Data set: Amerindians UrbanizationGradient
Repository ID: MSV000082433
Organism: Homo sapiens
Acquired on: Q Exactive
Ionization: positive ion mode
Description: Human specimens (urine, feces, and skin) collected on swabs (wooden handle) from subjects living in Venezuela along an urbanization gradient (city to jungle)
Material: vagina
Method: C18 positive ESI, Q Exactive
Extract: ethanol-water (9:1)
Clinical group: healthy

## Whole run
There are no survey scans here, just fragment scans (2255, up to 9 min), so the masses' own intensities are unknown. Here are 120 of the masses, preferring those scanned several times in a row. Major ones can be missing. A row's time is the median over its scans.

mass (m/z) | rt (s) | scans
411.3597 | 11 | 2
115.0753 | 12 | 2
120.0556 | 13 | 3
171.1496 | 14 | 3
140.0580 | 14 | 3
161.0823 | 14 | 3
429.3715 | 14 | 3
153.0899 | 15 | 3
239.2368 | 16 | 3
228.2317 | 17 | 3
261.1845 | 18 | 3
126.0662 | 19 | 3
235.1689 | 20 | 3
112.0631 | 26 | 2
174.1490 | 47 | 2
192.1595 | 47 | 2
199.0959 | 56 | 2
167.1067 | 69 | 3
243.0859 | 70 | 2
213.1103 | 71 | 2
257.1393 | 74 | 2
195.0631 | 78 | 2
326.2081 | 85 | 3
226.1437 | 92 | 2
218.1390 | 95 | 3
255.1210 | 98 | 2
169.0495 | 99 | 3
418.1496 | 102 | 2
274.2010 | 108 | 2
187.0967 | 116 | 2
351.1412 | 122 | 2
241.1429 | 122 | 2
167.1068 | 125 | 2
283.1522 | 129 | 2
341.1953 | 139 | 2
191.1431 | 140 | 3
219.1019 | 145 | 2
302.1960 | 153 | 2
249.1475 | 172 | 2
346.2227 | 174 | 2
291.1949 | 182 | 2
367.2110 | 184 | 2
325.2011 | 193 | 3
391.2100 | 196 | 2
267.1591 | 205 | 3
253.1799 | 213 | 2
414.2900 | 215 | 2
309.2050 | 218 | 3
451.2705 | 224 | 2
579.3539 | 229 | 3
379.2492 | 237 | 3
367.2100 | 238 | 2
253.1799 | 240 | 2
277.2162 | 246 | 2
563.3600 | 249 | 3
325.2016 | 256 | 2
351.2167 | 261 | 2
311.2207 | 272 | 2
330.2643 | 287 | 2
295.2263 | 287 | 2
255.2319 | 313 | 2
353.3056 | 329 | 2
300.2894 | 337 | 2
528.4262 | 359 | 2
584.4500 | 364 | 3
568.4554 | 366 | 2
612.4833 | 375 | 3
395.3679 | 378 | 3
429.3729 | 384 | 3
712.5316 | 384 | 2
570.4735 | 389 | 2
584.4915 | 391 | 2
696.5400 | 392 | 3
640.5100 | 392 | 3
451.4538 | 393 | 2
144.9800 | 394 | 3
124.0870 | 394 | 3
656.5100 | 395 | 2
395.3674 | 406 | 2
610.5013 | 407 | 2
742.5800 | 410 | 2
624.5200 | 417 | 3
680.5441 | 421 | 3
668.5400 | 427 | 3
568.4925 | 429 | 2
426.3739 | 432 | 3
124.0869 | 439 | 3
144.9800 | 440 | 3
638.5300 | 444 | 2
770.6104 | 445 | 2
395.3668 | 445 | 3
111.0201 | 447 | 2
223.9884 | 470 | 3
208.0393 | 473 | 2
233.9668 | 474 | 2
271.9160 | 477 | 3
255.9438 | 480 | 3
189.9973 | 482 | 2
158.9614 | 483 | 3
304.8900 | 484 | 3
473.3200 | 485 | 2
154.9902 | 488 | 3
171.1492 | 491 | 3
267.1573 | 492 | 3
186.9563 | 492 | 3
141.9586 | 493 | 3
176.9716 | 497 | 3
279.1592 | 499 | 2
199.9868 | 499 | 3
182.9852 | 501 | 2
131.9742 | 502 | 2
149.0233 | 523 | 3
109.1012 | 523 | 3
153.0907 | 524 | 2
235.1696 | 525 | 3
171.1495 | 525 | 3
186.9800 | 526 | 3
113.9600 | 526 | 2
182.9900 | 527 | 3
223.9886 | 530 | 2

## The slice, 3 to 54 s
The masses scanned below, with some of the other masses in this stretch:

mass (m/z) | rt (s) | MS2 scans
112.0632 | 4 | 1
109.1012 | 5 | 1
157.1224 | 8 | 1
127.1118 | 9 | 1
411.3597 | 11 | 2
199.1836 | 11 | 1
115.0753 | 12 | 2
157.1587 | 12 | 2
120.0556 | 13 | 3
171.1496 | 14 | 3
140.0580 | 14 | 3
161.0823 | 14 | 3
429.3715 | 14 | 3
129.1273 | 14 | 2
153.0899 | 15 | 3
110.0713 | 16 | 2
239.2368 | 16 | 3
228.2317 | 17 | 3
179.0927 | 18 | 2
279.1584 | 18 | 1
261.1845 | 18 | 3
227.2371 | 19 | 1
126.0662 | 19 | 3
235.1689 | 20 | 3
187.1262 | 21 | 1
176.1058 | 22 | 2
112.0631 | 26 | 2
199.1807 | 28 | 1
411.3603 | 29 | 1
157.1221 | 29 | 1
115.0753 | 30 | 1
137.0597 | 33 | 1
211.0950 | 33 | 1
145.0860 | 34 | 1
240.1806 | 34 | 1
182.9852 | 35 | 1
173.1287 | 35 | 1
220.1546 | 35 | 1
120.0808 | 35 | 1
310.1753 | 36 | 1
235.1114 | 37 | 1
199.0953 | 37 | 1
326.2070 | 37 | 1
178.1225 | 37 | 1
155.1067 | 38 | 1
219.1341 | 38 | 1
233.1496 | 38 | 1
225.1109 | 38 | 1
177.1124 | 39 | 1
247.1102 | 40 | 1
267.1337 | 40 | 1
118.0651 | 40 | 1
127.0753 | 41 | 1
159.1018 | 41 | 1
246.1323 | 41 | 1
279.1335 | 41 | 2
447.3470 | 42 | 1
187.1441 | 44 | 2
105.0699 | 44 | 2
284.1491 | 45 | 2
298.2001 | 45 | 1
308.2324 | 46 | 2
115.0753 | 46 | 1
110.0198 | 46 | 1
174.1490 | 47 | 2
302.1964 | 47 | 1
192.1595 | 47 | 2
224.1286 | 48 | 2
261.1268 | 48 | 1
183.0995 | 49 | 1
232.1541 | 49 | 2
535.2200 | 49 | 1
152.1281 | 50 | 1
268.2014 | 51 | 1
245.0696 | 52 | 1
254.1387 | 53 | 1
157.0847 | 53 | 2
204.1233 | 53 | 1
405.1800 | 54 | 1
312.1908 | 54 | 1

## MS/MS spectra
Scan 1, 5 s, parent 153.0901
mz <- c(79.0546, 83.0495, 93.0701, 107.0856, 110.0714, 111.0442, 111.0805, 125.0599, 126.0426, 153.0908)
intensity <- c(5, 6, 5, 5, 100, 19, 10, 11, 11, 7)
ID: Likely formula C9H12O2 ([M+H]+, ion C9H13O2+).

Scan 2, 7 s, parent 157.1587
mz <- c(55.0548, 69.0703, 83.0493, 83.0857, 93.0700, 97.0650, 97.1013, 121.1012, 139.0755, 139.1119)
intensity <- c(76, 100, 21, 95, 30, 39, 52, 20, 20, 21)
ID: Likely formula C10H20O ([M+H]+, ion C10H21O+).
Assigned peaks:
- 55.0548 C4H7+
- 69.0703 C5H9+
- 83.0857 C6H11+
- 97.1013 C7H13+

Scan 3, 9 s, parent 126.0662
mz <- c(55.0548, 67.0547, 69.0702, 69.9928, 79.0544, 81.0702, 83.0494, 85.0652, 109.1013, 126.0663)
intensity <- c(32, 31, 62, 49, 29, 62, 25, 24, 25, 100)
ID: The ion is C5H8N3O+. A better scan would help confirm this.

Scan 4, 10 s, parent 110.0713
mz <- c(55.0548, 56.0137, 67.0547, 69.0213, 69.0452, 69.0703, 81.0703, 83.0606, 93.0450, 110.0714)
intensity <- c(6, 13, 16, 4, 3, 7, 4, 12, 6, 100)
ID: Likely formula C5H7N3 ([M+H]+, ion C5H8N3+).

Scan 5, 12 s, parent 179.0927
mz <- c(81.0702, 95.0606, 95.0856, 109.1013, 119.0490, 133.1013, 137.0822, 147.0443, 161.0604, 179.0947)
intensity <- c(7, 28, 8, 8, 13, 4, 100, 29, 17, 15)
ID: Likely formula C8H10N4O ([M+H]+, ion C8H11N4O+). A better scan would help confirm this.
Assigned peaks:
- 81.0702 C6H9+
- 95.0606 C5H7N2+
- 137.0822 C6H9N4+
- 179.0947 C8H11N4O+ precursor

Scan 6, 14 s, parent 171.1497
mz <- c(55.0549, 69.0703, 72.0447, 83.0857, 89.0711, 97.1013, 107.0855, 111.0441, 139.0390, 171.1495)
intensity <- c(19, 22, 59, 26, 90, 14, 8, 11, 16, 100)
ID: [M+H]+ of C9H18N2O; best candidate, uncertain: 3-Cyclohexyl-1,1-dimethylurea, CN(C)C(=O)NC1CCCCC1.
Assigned peaks:
- 55.0549 C4H7+
- 69.0703 C5H9+
- 72.0447 C3H6NO+
- 83.0857 C6H11+
- 89.0711 C3H9N2O+
- 97.1013 C7H13+
- 107.0855 C8H11+
- 171.1495 C9H19N2O+ precursor
Candidates for C9H18N2O [M+H]+, with the chance of each:
- 3-Cyclohexyl-1,1-dimethylurea, CN(C)C(=O)NC1CCCCC1 (59%)
- none of these (41%)

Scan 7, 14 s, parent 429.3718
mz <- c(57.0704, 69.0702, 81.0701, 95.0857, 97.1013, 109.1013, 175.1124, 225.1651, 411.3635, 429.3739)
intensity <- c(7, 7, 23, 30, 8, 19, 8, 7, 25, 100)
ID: The ion is C29H49O2+. A better scan would help confirm this.
Assigned peaks:
- 57.0704 C4H9+
- 69.0702 C5H9+
- 81.0701 C6H9+
- 95.0857 C7H11+
- 97.1013 C7H13+
- 109.1013 C8H13+
- 175.1124 C12H15O+
- 225.1651 C17H21+
- 411.3635 C29H47O+
- 429.3739 C29H49O2+ precursor

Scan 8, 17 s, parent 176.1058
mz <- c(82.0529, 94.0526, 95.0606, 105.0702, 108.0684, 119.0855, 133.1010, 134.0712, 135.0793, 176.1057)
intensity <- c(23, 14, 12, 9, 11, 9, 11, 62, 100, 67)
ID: Small ions: 134.0712 C7H8N3+, 119.0855 C9H11+, 105.0702 C8H9+.

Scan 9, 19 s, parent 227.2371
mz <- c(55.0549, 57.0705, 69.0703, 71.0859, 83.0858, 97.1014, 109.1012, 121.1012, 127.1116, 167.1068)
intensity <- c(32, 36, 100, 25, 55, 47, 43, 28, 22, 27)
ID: Likely formula C15H30O ([M+H]+, ion C15H31O+).
Assigned peaks:
- 55.0549 C4H7+
- 57.0705 C4H9+
- 69.0703 C5H9+
- 71.0859 C5H11+
- 83.0858 C6H11+
- 97.1014 C7H13+
- 109.1012 C8H13+
- 127.1116 C8H15O+

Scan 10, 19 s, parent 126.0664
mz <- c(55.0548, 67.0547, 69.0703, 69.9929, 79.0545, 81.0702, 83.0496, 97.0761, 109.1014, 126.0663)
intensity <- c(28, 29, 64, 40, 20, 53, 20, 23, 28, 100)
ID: The ion is C5H8N3O+. A better scan would help confirm this. Some main peaks are unassigned, so the spectrum may be mixed.

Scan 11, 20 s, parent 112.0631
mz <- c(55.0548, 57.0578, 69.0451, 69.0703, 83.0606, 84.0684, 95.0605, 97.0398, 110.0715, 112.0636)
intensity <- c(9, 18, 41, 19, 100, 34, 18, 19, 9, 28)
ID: Losses from the precursor: CO to 84.0684. Small ions: 97.0398 C4H5N2O+, 95.0605 C5H7N2+, 83.0606 C4H7N2+, 69.0451 C3H5N2+, 55.0548 C4H7+.

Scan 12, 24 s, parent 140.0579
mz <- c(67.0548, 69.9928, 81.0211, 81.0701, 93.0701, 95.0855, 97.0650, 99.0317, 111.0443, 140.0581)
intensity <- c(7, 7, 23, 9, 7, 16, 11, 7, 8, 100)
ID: Small ions: 111.0443 C6H7O2+, 67.0548 C5H7+.

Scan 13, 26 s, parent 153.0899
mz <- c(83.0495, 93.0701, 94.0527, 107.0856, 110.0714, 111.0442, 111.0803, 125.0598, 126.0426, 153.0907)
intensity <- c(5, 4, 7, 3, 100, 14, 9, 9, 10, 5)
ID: Likely formula C9H12O2 ([M+H]+, ion C9H13O2+).

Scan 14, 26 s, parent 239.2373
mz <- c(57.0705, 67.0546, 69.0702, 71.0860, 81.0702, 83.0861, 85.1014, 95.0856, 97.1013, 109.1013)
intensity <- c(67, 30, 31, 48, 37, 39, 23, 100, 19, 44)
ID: Level 3: related to the [M+H-H2O]+ ion of stearic acid, CCCCCCCCCCCCCCCCCC(=O)O, with -C2H4 (-28.0313 Da). Ion formula C16H31O+. Treat the relationship as a lead only.
Assigned peaks:
- 57.0705 C4H9+
- 67.0546 C5H7+
- 69.0702 C5H9+
- 71.0860 C5H11+
- 81.0702 C6H9+
- 83.0861 C6H11+
- 85.1014 C6H13+
- 95.0856 C7H11+
- 97.1013 C7H13+
- 109.1013 C8H13+

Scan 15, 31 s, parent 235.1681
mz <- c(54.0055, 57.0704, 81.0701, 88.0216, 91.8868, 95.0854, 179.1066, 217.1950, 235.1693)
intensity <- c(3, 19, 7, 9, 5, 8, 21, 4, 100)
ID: Likely 3,5-Ditert-butyl-4-hydroxybenzaldehyde, CC(C)(C)c1cc(C=O)cc(C(C)(C)C)c1O or a close isomer (C15H22O2, [M+H]+).
Assigned peaks:
- 57.0704 C4H9+
- 81.0701 C6H9+
- 95.0854 C7H11+
- 179.1066 C11H15O2+
- 235.1693 C15H23O2+ precursor
Candidates for C15H22O2 [M+H]+, with the chance of each:
- 3,5-Ditert-butyl-4-hydroxybenzaldehyde, CC(C)(C)c1cc(C=O)cc(C(C)(C)C)c1O (49%)
- 3,5-Di-tert-butylsalicylaldehyde, CC(C)(C)c1cc(C=O)c(O)c(C(C)(C)C)c1 (9%)
- none of these (42%)

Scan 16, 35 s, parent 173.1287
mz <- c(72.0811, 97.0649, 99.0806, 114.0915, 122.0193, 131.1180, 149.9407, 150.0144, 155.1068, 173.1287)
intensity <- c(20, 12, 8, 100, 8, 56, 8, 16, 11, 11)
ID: Level 3: C8H16N2O2 | [M+H]+ | N-(4-acetamidobutyl)acetamide or isomer | CC(=O)NCCCCNC(C)=O. Class: Organic acids and derivatives > Carboxylic acids and derivatives.
Assigned peaks:
- 72.0811 C4H10N+
- 97.0649 C6H9O+
- 114.0915 C6H12NO+
- 131.1180 C6H15N2O+
- 173.1287 C8H17N2O2+ precursor

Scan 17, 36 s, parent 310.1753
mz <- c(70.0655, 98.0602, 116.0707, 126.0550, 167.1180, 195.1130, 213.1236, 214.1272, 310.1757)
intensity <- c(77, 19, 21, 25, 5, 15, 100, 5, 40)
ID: Likely Pro-Pro-Pro, O=C(O)C1CCCN1C(=O)C1CCCN1C(=O)C1CCCN1 or a close isomer (C15H23N3O4, [M+H]+). Likely class: Polypeptides.
Assigned peaks:
- 70.0655 C4H8N+
- 98.0602 C5H8NO+
- 116.0707 C5H10NO2+
- 126.0550 C6H8NO2+
- 167.1180 C9H15N2O+
- 195.1130 C10H15N2O2+
- 213.1236 C10H17N2O3+
- 310.1757 C15H24N3O4+ precursor

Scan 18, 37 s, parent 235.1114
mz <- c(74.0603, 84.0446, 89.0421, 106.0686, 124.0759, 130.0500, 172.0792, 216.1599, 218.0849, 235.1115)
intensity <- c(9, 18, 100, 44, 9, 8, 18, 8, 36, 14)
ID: Likely formula C9H18N2O3S ([M+H]+, ion C9H19N2O3S+). Likely class: Carboxylic acids and derivatives.
Assigned peaks:
- 74.0603 C3H8NO+
- 84.0446 C4H6NO+
- 89.0421 C4H9S+
- 106.0686 C4H12NS+
- 124.0759 C7H10NO+
- 130.0500 C5H8NO3+
- 172.0792 C8H14NOS+
- 218.0849 C9H16NO3S+
- 235.1115 C9H19N2O3S+ precursor
Candidates for C9H18N2O3S [M+H]+, with the chance of each:
- CSCCCNC(=O)CCC(N)C(=O)O (in silico) (20%)
- CSCCCNC(CCC(N)=O)C(=O)O (3%)
- none of these (77%)

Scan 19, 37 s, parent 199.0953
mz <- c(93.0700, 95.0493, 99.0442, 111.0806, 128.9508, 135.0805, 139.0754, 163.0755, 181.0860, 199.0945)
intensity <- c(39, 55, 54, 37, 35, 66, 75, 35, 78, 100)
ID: Losses from the precursor: H2O to 181.0860, 2 H2O to 163.0755, C2H4O2 to 139.0754, CH2O2 + H2O to 135.0805. Small ions: 93.0700 C7H9+.

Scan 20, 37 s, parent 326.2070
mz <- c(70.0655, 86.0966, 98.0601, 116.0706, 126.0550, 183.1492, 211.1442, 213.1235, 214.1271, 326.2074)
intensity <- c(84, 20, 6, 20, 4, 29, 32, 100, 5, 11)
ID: [M+H]+ of C16H27N3O4; a weak lead is Ile-Pro-Pro, CCC(C)C(N)C(=O)N1CCCC1C(=O)N1CCCC1C(=O)O or something close to it. Likely class: Polypeptides.
Assigned peaks:
- 70.0655 C4H8N+
- 86.0966 C5H12N+
- 98.0601 C5H8NO+
- 116.0706 C5H10NO2+
- 126.0550 C6H8NO2+
- 183.1492 C10H19N2O+
- 211.1442 C11H19N2O2+
- 213.1235 C10H17N2O3+
- 326.2074 C16H28N3O4+ precursor

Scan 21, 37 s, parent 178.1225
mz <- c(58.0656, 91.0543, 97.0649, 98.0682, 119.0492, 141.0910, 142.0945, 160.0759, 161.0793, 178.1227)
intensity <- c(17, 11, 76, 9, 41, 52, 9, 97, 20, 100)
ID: Likely formula C11H16NO ([M]+, ion C11H16NO+).

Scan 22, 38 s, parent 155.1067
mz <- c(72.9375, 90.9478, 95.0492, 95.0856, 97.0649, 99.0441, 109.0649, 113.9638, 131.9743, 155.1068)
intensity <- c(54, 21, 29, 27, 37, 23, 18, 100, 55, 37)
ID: Likely formula C9H14O2 ([M+H]+, ion C9H15O2+).

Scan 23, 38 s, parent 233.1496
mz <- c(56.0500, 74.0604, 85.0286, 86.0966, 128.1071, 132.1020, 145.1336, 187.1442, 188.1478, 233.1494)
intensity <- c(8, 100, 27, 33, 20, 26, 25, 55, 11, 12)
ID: Likely formula C10H20N2O4 ([M+H]+, ion C10H21N2O4+). Likely class: Carboxylic acids and derivatives.
Assigned peaks:
- 56.0500 C3H6N+
- 74.0604 C3H8NO+
- 85.0286 C4H5O2+
- 86.0966 C5H12N+
- 128.1071 C7H14NO+
- 132.1020 C6H14NO2+
- 145.1336 C7H17N2O+
- 187.1442 C9H19N2O2+
- 233.1494 C10H21N2O4+ precursor

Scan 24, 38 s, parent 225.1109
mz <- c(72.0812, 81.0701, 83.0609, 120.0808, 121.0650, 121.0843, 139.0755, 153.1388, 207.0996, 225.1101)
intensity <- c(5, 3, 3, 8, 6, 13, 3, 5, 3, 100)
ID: Losses from the precursor: H2O to 207.0996. Small ions: 121.0650 C8H9O+, 120.0808 C8H10N+, 83.0609 C4H7N2+, 81.0701 C6H9+, 72.0812 C4H10N+.

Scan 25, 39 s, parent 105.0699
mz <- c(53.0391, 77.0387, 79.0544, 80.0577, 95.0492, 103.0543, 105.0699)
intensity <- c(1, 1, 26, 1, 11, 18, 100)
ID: The ion is C8H9+.

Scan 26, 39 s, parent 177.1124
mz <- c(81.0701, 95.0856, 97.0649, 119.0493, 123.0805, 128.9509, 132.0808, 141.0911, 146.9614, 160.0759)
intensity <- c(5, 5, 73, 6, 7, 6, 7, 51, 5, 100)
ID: Likely formula C8H16O4 ([M+H]+, ion C8H17O4+). A better scan would help confirm this.
Assigned peaks:
- 81.0701 C6H9+
- 95.0856 C7H11+
- 97.0649 C6H9O+
- 141.0911 C8H13O2+
Candidates for C8H16O4 [M+H]+, with the chance of each:
- CC(O)C1(O)CCC(O)OC1C (in silico) (16%)
- 2,3-Dihydropyrenophorolic acid, CC(O)CCC(O)CCC(=O)O (3%)
- none of these (81%)

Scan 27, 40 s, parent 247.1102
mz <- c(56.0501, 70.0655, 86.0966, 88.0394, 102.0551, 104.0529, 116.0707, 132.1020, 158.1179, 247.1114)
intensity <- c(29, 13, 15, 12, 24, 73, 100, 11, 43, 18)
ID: Likely Methionylproline, CSCCC(N)C(=O)N1CCCC1C(=O)O or a close isomer (C10H18N2O3S, [M+H]+). Likely class: Carboxylic acids and derivatives.
Assigned peaks:
- 56.0501 C3H6N+
- 70.0655 C4H8N+
- 86.0966 C5H12N+
- 88.0394 C3H6NO2+
- 102.0551 C4H8NO2+
- 104.0529 C4H10NS+
- 116.0707 C5H10NO2+
- 132.1020 C6H14NO2+
- 158.1179 C8H16NO2+
- 247.1114 C10H19N2O3S+ precursor

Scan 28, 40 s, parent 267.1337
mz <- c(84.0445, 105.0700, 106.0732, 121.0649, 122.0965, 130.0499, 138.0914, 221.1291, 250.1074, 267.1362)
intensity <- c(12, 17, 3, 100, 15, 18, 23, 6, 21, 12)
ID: Likely gamma-glutamyltyramine, NC(CCC(=O)NCCc1ccc(O)cc1)C(=O)O (C13H18N2O4, [M+H]+). Likely class: Carboxylic acids and derivatives.
Assigned peaks:
- 84.0445 C4H6NO+
- 105.0700 C8H9+
- 121.0649 C8H9O+ (piece *CCc1ccc(O)cc1)
- 122.0965 C8H12N+
- 130.0499 C5H8NO3+ (piece *C(=O)CCC(N)C(=O)O)
- 138.0914 C8H12NO+ (piece *NCCc1ccc(O)cc1)
- 221.1291 C12H17N2O2+
- 250.1074 C13H16NO4+
- 267.1362 C13H19N2O4+ precursor
Candidates for C13H18N2O4 [M+H]+, with the chance of each:
- gamma-glutamyltyramine, NC(CCC(=O)NCCc1ccc(O)cc1)C(=O)O (70%)
- NC(=O)CCC(NCCc1ccc(O)cc1)C(=O)O (3%)
- none of these (27%)

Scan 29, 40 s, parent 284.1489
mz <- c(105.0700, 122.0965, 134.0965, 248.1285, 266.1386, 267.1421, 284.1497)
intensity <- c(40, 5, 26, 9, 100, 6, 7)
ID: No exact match. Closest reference: a known compound, OCC(O)C(O)C(O)CNCCc1ccccc1 ([M+H]+ 256.1543), shifted by +27.9949 (+CO). That gives C14H21NO5 ([M+H]+).
Assigned peaks:
- 105.0700 C8H9+
- 122.0965 C8H12N+
- 134.0965 C9H12N+
- 248.1285 C14H18NO3+
- 266.1386 C14H20NO4+
- 284.1497 C14H22NO5+ precursor

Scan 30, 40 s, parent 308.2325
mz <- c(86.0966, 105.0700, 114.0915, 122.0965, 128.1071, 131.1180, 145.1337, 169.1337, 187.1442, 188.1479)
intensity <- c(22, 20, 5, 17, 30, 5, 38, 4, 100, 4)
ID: Candidate ion formulas, none certain: C17H30N3O2+, score 0.65. Assuming C17H30N3O2+: fragments: 187.1442 C9H19N2O2+, 145.1337 C7H17N2O+, 131.1180 C6H15N2O+, 128.1071 C7H14NO+, 122.0965 C8H12N+, 114.0915 C6H12NO+, 105.0700 C8H9+, 86.0966 C5H12N+.

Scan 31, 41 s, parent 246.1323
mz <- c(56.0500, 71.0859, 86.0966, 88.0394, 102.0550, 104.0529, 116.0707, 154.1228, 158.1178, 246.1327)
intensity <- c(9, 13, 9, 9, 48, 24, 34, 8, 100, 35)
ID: Ion formula probably C11H20NO5+. Likely class: Carboxylic acids and derivatives.
Assigned peaks:
- 56.0500 C3H6N+
- 71.0859 C5H11+
- 86.0966 C5H12N+
- 88.0394 C3H6NO2+
- 102.0550 C4H8NO2+
- 116.0707 C5H10NO2+
- 154.1228 C9H16NO+
- 158.1178 C8H16NO2+
- 246.1327 C11H20NO5+ precursor

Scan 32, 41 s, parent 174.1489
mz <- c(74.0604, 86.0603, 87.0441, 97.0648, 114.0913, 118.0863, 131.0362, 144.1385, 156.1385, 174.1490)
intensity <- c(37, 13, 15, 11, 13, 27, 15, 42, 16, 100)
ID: The ion is C9H20NO2+.
Assigned peaks:
- 87.0441 C4H7O2+
- 97.0648 C6H9O+
- 156.1385 C9H18NO+
- 174.1490 C9H20NO2+ precursor

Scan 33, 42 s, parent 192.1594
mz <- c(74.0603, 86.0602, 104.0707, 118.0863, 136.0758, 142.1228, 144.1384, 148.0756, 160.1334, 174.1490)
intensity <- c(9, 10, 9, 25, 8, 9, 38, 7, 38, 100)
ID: Likely formula C9H21NO3 ([M+H]+, ion C9H22NO3+).
Assigned peaks:
- 74.0603 C3H8NO+
- 86.0602 C4H8NO+
- 104.0707 C4H10NO2+
- 118.0863 C5H12NO2+
- 142.1228 C8H16NO+
- 144.1384 C8H18NO+
- 160.1334 C8H18NO2+
- 174.1490 C9H20NO2+
Candidates for C9H21NO3 [M+H]+, with the chance of each:
- 2-(hydroxymethyl)-2-(3-methylbutylamino)propane-1,3-diol, CC(C)CCNC(CO)(CO)CO (24%)
- 2-(hydroxymethyl)-2-(pentan-2-ylamino)propane-1,3-diol, CCCC(C)NC(CO)(CO)CO (19%)
- 2-(hydroxymethyl)-2-(2-methylbutylamino)propane-1,3-diol, CCC(C)CNC(CO)(CO)CO (9%)
- 4-(3-methylbutylamino)butane-1,2,3-triol, CC(C)CCNCC(O)C(O)CO (3%)
- none of these (45%)

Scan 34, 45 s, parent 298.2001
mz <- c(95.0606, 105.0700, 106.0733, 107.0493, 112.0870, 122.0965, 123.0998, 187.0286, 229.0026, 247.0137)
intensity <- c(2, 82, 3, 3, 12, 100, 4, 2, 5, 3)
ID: Ion formula probably C16H28NO4+.
Assigned peaks:
- 105.0700 C8H9+
- 122.0965 C8H12N+

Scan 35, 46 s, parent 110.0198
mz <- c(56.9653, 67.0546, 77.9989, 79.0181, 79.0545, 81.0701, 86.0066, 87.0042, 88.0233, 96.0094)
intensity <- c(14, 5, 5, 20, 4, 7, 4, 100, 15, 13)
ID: No annotation.

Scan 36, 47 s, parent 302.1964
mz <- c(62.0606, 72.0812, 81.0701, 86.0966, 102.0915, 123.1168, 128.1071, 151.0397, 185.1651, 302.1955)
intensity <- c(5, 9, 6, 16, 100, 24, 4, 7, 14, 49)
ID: Ion formula probably C15H28NO5+.
Assigned peaks:
- 62.0606 C2H8NO+
- 72.0812 C4H10N+
- 81.0701 C6H9+
- 86.0966 C5H12N+
- 102.0915 C5H12NO+
- 123.1168 C9H15+
- 128.1071 C7H14NO+
- 151.0397 C8H7O3+
- 302.1955 C15H28NO5+ precursor
Candidates for C15H27NO5 [M+H]+, with the chance of each:
- CC1(C)CC(OC(=O)CCC(=O)O)CC(C)(C)N1CCO (18%)
- CCON1C(C)(C)CC(OC(=O)CCC(=O)O)CC1(C)C (5%)
- none of these (77%)

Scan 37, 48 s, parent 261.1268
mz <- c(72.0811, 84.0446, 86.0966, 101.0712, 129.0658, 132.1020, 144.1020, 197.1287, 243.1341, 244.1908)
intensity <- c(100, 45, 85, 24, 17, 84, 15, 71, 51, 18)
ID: Candidate ion formulas, none certain: C11H21N2O3S+, score 0.69. Top candidate: [M+H]+ of C11H20N2O3S. Assuming C11H21N2O3S+: assigned product ions: 197.1287 C10H17N2O2+, 144.1020 C7H14NO2+, 132.1020 C6H14NO2+, 129.0658 C5H9N2O2+, 101.0712 C4H9N2O+, 86.0966 C5H12N+, 84.0446 C4H6NO+, 72.0811 C4H10N+.

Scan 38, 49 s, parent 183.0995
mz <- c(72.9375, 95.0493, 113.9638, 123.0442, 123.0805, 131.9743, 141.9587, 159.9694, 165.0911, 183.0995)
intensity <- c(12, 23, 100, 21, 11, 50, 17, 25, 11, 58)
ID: Ion formula probably C6H11N6O+. A better scan would help confirm this. Some main peaks are unassigned, so the spectrum may be mixed.

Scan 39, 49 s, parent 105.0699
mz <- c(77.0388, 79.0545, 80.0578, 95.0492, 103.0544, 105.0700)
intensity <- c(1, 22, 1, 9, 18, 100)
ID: The ion is C8H9+. May be an in-source fragment.

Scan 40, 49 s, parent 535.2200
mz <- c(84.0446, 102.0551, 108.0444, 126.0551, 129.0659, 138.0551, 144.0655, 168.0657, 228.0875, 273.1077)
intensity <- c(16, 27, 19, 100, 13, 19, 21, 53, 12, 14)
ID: Small ions: 144.0655 C6H10NO3+, 129.0659 C5H9N2O2+, 102.0551 C4H8NO2+, 84.0446 C4H6NO+.

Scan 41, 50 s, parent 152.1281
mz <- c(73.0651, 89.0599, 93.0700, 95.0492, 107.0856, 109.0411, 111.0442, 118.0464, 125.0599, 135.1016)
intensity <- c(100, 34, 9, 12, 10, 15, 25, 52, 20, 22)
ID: [M+NH4]+ of C6H14O3; best candidate, uncertain: 2-(2-Ethoxyethoxy)ethanol, CCOCCOCCO.
Assigned peaks:
- 73.0651 C4H9O+
- 89.0599 C4H9O2+
- 135.1016 C6H15O3+
Candidates for C6H14O3 [M+NH4]+, with the chance of each:
- 2-(2-Ethoxyethoxy)ethanol, CCOCCOCCO (58%)
- none of these (42%)

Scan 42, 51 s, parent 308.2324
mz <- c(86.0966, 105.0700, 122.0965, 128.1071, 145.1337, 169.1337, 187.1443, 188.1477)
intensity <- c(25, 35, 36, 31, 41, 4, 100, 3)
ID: Small ions: 122.0965 C8H12N+, 105.0700 C8H9+, 86.0966 C5H12N+. Candidate ion formulas, none certain: C17H30N3O2+, score 0.36.

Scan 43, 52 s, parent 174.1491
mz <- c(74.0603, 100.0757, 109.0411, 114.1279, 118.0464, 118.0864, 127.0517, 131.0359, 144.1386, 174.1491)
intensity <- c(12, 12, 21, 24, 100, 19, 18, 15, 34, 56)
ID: Ion formula probably C9H20NO2+.

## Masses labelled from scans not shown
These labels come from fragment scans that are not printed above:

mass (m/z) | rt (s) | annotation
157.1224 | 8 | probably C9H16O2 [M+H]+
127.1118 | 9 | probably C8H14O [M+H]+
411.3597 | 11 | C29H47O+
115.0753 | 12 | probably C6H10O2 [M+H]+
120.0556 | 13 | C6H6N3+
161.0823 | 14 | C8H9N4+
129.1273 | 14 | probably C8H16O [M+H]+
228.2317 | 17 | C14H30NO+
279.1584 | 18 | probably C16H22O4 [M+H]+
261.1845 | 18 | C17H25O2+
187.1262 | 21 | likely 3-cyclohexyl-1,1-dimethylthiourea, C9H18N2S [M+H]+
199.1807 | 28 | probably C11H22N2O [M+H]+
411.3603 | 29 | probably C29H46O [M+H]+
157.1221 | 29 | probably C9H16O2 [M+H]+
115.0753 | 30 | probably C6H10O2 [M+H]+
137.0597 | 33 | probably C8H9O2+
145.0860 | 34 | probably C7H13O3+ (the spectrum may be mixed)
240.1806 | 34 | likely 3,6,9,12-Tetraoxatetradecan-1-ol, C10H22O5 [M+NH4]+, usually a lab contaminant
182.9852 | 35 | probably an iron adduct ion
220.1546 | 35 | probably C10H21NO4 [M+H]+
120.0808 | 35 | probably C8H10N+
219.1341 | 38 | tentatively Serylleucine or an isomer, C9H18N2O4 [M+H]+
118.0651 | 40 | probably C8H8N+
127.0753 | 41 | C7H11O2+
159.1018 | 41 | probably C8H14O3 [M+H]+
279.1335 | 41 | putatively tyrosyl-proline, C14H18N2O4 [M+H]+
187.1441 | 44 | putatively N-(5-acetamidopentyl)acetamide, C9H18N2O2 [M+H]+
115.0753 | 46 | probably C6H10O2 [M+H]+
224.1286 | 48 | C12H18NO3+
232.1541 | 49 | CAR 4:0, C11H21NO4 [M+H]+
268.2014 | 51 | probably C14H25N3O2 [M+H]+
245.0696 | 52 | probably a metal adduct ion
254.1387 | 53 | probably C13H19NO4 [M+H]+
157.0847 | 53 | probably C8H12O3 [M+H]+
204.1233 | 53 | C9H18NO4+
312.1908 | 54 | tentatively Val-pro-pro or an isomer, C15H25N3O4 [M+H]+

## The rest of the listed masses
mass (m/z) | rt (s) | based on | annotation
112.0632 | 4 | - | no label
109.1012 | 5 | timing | probably [M+H-H2O]+ of the molecule that gives 127.1118 (C8H14O)
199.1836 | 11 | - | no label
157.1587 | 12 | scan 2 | probably C10H20O [M+H]+
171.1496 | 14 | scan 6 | tentatively 3-Cyclohexyl-1,1-dimethylurea, C9H18N2O [M+H]+
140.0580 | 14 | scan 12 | no label
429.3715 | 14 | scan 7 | probably C29H49O2+
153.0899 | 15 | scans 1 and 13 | probably C9H12O2 [M+H]+
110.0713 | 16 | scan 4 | probably C5H7N3 [M+H]+
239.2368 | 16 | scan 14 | C16H31O+
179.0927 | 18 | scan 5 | probably C8H10N4O [M+H]+
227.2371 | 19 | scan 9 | probably C15H30O [M+H]+
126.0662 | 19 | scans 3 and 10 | probably C5H8N3O+
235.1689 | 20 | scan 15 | likely 3,5-Ditert-butyl-4-hydroxybenzaldehyde or an isomer, C15H22O2 [M+H]+, usually a lab contaminant
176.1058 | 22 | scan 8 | no label
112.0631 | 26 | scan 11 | no label
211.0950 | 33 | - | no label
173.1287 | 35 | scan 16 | tentatively N-(4-acetamidobutyl)acetamide or an isomer, C8H16N2O2 [M+H]+
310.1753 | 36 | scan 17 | likely Pro-Pro-Pro or an isomer, C15H23N3O4 [M+H]+
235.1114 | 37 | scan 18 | probably C9H18N2O3S [M+H]+
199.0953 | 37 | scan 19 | no label
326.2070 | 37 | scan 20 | tentatively Ile-Pro-Pro or an isomer, C16H27N3O4 [M+H]+
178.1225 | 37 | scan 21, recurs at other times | probably C11H16NO [M]+ (perhaps background, or a peak's tail)
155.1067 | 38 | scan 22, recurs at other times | probably C9H14O2 [M+H]+ (perhaps background, or a peak's tail)
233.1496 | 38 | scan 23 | probably C10H20N2O4 [M+H]+
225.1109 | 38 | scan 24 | no label
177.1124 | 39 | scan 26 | probably C8H16O4 [M+H]+
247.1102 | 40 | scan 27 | likely Methionylproline or an isomer, C10H18N2O3S [M+H]+
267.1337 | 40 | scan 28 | likely gamma-glutamyltyramine, C13H18N2O4 [M+H]+
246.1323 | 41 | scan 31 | tentatively C11H20NO5+
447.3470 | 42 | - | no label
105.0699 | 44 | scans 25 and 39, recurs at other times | probably C8H9+ (perhaps background, or a peak's tail)
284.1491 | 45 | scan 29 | probably C14H21NO5 [M+H]+
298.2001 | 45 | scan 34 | tentatively C16H28NO4+
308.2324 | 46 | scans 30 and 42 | no label
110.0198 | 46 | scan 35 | no label
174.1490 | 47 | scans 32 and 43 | C9H20NO2+
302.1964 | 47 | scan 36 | tentatively C15H28NO5+
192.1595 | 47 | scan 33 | probably C9H21NO3 [M+H]+
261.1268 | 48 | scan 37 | no label
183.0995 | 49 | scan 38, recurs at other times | tentatively C6H11N6O+ (the spectrum may be mixed) (perhaps background, or a peak's tail)
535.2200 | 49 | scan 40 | no label
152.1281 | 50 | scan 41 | tentatively 2-(2-Ethoxyethoxy)ethanol, C6H14O3 [M+NH4]+, usually a lab contaminant
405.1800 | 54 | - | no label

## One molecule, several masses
- At 9 s, 2 masses probably come from one molecule, C8H14O: 127.1118 [M+H]+ and 109.1012 [M+H-H2O]+.